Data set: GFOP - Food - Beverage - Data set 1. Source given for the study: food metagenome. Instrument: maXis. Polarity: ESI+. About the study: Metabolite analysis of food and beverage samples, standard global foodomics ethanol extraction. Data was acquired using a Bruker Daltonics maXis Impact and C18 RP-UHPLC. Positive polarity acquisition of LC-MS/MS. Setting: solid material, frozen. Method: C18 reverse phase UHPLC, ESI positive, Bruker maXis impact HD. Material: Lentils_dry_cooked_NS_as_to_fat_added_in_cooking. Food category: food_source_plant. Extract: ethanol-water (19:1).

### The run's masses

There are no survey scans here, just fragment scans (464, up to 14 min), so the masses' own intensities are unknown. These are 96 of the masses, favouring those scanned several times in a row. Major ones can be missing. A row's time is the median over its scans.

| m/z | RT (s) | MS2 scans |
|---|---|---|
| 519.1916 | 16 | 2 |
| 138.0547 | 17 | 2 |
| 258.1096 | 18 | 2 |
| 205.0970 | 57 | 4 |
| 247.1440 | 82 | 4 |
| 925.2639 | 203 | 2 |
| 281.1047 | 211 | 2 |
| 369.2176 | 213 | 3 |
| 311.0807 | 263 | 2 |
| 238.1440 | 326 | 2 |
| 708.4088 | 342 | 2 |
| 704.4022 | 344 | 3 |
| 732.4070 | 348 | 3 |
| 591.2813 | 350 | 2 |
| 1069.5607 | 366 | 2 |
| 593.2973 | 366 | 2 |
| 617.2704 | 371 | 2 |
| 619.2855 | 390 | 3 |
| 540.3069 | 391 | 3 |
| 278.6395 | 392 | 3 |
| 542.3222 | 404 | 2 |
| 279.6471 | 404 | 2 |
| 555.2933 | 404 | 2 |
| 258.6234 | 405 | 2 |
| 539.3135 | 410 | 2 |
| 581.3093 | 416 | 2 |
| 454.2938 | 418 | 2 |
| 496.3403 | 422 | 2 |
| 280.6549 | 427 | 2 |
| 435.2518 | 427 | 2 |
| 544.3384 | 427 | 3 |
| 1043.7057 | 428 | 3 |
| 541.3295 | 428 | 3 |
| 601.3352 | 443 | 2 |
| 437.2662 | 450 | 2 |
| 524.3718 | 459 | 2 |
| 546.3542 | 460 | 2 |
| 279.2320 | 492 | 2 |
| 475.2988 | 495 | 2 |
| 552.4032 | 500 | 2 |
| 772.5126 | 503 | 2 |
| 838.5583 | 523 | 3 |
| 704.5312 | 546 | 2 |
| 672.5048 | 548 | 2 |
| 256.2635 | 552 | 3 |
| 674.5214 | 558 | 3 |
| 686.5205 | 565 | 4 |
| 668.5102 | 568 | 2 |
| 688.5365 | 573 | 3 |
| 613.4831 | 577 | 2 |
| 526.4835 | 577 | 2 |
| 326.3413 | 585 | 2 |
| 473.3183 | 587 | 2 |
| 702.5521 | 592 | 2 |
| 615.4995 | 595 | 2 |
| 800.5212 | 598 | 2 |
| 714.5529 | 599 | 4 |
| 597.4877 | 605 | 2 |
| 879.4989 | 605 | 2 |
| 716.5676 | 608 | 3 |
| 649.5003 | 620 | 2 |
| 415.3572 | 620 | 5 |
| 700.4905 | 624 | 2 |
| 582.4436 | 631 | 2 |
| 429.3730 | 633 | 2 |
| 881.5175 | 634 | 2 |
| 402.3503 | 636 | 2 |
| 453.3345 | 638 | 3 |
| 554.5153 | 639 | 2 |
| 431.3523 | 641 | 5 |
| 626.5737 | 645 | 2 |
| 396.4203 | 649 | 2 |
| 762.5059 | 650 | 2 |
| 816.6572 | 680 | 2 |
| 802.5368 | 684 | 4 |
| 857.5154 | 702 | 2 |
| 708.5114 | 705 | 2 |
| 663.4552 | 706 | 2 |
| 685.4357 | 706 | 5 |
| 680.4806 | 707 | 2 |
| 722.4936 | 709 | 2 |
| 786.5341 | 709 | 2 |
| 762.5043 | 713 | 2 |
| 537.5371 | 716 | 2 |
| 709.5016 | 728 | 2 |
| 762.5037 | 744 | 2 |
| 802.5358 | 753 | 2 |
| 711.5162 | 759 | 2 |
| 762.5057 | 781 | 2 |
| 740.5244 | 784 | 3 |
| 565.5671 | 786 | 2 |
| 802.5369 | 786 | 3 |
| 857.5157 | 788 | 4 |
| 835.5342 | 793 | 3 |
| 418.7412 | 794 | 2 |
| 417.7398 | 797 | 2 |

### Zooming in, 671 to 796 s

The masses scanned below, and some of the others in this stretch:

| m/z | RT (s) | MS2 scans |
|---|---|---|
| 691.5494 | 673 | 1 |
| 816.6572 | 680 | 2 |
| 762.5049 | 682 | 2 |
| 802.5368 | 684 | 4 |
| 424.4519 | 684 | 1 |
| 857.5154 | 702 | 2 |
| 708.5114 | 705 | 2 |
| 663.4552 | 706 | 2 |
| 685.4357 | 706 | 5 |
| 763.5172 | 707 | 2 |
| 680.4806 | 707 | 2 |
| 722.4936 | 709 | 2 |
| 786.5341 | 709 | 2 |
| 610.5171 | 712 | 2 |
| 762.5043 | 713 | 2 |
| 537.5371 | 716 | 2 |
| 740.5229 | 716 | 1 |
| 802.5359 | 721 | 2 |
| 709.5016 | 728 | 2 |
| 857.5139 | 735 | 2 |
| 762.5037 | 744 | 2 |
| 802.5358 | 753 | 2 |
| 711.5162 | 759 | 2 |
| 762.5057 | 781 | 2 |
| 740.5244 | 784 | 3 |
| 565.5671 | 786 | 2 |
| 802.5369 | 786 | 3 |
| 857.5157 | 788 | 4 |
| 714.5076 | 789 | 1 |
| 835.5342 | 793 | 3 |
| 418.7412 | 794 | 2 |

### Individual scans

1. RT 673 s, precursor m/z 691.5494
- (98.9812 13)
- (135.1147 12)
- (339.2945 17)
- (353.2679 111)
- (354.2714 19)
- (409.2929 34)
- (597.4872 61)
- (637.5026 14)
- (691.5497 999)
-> Ion formula probably C40H76NaO7+.
Peak assignments: 409.2929 C22H42NaO5+; 691.5497 C40H76NaO7+ (precursor)

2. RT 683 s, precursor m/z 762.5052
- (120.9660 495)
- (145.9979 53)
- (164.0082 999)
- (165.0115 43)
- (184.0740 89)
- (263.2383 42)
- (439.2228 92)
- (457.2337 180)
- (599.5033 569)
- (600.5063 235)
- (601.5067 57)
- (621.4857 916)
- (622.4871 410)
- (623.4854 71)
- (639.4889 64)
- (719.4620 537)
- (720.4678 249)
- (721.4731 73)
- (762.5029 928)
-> Ion formula C41H74NNaO8P+; adduct and structure open. (p = 0.95). Likely class: Glycerophospholipids.
Peak assignments: 145.9979 C2H6NNaO3P+; 164.0082 C2H8NNaO4P+; 263.2383 C18H31O+; 439.2228 C21H37NaO6P+; 621.4857 C39H66NaO4+; 639.4889 C39H69NaO3P+; 719.4620 C39H69NaO8P+ (C2H5N lost); 762.5029 C41H74NNaO8P+ (precursor)

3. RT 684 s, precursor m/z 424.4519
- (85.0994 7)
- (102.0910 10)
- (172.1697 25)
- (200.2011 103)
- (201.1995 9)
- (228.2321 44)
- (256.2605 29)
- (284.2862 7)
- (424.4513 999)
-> Likely formula C28H57NO ([M+H]+, ion C28H58NO+). (p = 0.97). Likely class: Fatty Acyls.
Candidates for C28H57NO [M+H]+, with the chance of each: 46% N-hexadecyldodecanamide, CCCCCCCCCCCCCCCCNC(=O)CCCCCCCCCCC; 14% N-dodecylhexadecanamide, CCCCCCCCCCCCCCCC(=O)NCCCCCCCCCCCC; 7% N-octadecyldecanamide, CCCCCCCCCCCCCCCCCCNC(=O)CCCCCCCCC; 4% N-octylicosanamide, CCCCCCCCCCCCCCCCCCCC(=O)NCCCCCCCC; 3% N-tetradecyltetradecanamide, CCCCCCCCCCCCCCNC(=O)CCCCCCCCCCCCC; 26% other
Peak assignments: 102.0910 C5H12NO+; 172.1697 C10H22NO+; 200.2011 C12H26NO+; 228.2321 C14H30NO+; 424.4513 C28H58NO+ (precursor)

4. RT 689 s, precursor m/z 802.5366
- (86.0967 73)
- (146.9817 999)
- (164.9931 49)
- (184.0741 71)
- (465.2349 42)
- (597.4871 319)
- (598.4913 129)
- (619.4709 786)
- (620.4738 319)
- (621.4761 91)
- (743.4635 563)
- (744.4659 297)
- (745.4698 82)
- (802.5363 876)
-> [M+Na]+ of PC 36:5, C44H78NO8P. (p = 0.98).
Peak assignments: 86.0967 C5H12N+; 146.9817 C2H5NaO4P+; 164.9931 C2H7NaO5P+; 743.4635 C41H69NaO8P+ (C3H9N lost); 802.5363 C44H78NNaO8P+ (precursor)

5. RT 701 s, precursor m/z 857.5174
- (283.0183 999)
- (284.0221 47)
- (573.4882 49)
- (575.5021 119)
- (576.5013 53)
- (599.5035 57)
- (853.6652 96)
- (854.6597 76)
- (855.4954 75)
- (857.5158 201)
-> Likely the lipid PI 34:2 (C43H79O13P, [M+Na]+). (p = 0.71).
Peak assignments: 283.0183 C6H13NaO9P+; 857.5158 C43H79NaO13P+ (precursor)

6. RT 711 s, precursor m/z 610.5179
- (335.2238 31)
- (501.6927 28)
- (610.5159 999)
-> Likely formula C38H69NO3 ([M+Na]+, ion C38H69NNaO3+). Another ion of the same compound would help confirm this. (p = 0.78)

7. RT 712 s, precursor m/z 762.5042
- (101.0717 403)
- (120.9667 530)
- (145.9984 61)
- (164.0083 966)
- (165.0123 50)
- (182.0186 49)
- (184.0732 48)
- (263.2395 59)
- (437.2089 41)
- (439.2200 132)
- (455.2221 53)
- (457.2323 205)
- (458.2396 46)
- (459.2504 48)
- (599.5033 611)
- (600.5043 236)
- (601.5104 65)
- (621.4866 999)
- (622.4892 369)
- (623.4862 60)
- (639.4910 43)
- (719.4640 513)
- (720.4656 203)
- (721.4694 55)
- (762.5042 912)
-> Likely formula C41H74NO8P ([M+Na]+, ion C41H74NNaO8P+). (p = 0.94). Likely class: Glycerophospholipids.
Peak assignments: 145.9984 C2H6NNaO3P+; 164.0083 C2H8NNaO4P+; 182.0186 C2H10NNaO5P+; 455.2221 C23H36O7P+; 457.2323 C21H39NaO7P+; 621.4866 C39H66NaO4+; 639.4910 C39H69NaO3P+; 719.4640 C39H69NaO8P+ (C2H5N lost); 762.5042 C41H74NNaO8P+ (precursor)

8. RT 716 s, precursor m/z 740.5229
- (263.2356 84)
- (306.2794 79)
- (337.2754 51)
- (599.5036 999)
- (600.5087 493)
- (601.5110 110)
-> Comes out with scan 7, and together they fit one molecule, C41H74NO8P, as [M+Na]+ there and [M+H]+ here. Level 3: PE 36:4 | C41H74NO8P | [M+H]+.
Peak assignments: 306.2794 C20H36NO+; 337.2754 C21H37O3+; 599.5036 C39H67O4+

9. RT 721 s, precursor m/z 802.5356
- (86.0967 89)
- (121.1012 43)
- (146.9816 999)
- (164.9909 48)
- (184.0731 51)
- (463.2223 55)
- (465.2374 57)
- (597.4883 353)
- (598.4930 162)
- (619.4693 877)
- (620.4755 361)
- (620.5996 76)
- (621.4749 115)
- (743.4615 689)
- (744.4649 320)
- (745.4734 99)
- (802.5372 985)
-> [M+Na]+ of PC 36:5, C44H78NO8P. (p = 0.98).
Peak assignments: 86.0967 C5H12N+; 121.1012 C9H13+; 146.9816 C2H5NaO4P+; 463.2223 C23H37NaO6P+; 465.2374 C23H39NaO6P+; 743.4615 C41H69NaO8P+ (C3H9N lost); 802.5372 C44H78NNaO8P+ (precursor)

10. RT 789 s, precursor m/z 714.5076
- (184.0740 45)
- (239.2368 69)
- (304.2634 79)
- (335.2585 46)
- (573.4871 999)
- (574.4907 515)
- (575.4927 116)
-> Fragments are those of a phosphatidylethanolamine. Mass fits PE 34:3, C39H72NO8P, as [M+H]+.
Peak assignments: 239.2368 C16H31O+; 304.2634 C20H34NO+; 335.2585 C21H35O3+; 573.4871 C37H65O4+

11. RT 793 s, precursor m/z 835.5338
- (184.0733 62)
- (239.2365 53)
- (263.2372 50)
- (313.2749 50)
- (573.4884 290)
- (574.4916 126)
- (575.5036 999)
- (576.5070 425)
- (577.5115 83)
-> Tentatively the lipid PI 34:2 (C43H79O13P, [M+H]+). (p = 0.62).
Peak assignments: 239.2365 C16H31O+; 263.2372 C18H31O+; 313.2749 C19H37O3+; 573.4884 C37H65O4+; 575.5036 C37H67O4+

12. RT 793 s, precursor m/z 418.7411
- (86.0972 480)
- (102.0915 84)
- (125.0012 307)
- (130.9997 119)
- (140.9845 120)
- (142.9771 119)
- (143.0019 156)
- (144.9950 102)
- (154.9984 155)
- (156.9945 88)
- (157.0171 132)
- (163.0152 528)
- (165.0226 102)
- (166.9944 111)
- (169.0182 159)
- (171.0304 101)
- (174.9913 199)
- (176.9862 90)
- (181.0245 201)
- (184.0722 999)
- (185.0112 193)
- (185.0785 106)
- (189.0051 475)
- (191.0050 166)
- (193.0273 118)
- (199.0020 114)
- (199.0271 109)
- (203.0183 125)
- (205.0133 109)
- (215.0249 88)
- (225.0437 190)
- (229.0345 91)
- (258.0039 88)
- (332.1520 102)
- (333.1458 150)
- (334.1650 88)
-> Fragments with one fitting formula: 102.0915 C5H12NO+, 86.0972 C5H12N+. Formula: undetermined. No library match.

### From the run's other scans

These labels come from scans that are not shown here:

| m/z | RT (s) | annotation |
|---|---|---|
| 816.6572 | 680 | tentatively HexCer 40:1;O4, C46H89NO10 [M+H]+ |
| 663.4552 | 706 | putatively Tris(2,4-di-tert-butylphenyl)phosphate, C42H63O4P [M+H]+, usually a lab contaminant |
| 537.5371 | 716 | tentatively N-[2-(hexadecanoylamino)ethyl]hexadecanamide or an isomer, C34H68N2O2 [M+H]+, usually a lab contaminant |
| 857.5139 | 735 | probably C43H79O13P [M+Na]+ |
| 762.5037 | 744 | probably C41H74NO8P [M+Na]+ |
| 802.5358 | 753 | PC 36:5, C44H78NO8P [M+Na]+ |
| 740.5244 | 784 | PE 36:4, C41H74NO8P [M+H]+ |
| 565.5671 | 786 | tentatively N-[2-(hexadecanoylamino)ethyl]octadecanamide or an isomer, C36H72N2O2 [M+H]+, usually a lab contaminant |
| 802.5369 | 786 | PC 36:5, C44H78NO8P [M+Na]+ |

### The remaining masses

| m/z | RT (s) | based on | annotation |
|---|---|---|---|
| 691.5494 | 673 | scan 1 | tentatively C40H76NaO7+ |
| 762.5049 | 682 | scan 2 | C41H74NNaO8P+ |
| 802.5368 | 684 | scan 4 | PC 36:5, C44H78NO8P [M+Na]+ |
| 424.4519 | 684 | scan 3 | probably C28H57NO [M+H]+ |
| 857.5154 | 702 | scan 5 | likely PI 34:2, C43H79O13P [M+Na]+ |
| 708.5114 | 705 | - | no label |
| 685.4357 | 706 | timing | probably [M+Na]+ of the molecule that gives 663.4552 (putatively Tris(2,4-di-tert-butylphenyl)phosphate), usually a lab contaminant |
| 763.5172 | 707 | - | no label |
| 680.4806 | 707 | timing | probably [M+NH4]+ of the molecule that gives 663.4552 (putatively Tris(2,4-di-tert-butylphenyl)phosphate), usually a lab contaminant |
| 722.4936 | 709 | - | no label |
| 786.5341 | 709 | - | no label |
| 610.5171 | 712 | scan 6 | probably C38H69NO3 [M+Na]+ |
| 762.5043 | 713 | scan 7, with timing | probably [M+Na]+ of the molecule that gives 740.5229 (PE 36:4) |
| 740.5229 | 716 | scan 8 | PE 36:4, C41H74NO8P [M+H]+ |
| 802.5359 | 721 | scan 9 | PC 36:5, C44H78NO8P [M+Na]+ |
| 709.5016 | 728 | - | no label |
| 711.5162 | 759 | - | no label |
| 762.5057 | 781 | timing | probably [M+Na]+ of the molecule that gives 740.5244 (PE 36:4) |
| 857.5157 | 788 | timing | probably [M+Na]+ of the molecule that gives 835.5342 (tentatively PI 34:2) |
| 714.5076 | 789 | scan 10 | PE 34:3, C39H72NO8P [M+H]+ |
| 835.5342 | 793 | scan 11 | tentatively PI 34:2, C43H79O13P [M+H]+ |
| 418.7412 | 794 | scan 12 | no label |

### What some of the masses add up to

- At 706 s, 3 masses probably come from one molecule, putatively Tris(2,4-di-tert-butylphenyl)phosphate (C42H63O4P), usually a lab contaminant: 663.4552 [M+H]+, 685.4357 [M+Na]+ and 680.4806 [M+NH4]+.
- At 716 s, 2 masses probably come from one molecule, PE 36:4 (C41H74NO8P): 740.5229 [M+H]+ and 762.5043 [M+Na]+.
- At 784 s, 2 masses probably come from one molecule, PE 36:4 (C41H74NO8P): 740.5244 [M+H]+ and 762.5057 [M+Na]+.
- At 793 s, 2 masses probably come from one molecule, tentatively PI 34:2 (C43H79O13P): 835.5342 [M+H]+ and 857.5157 [M+Na]+.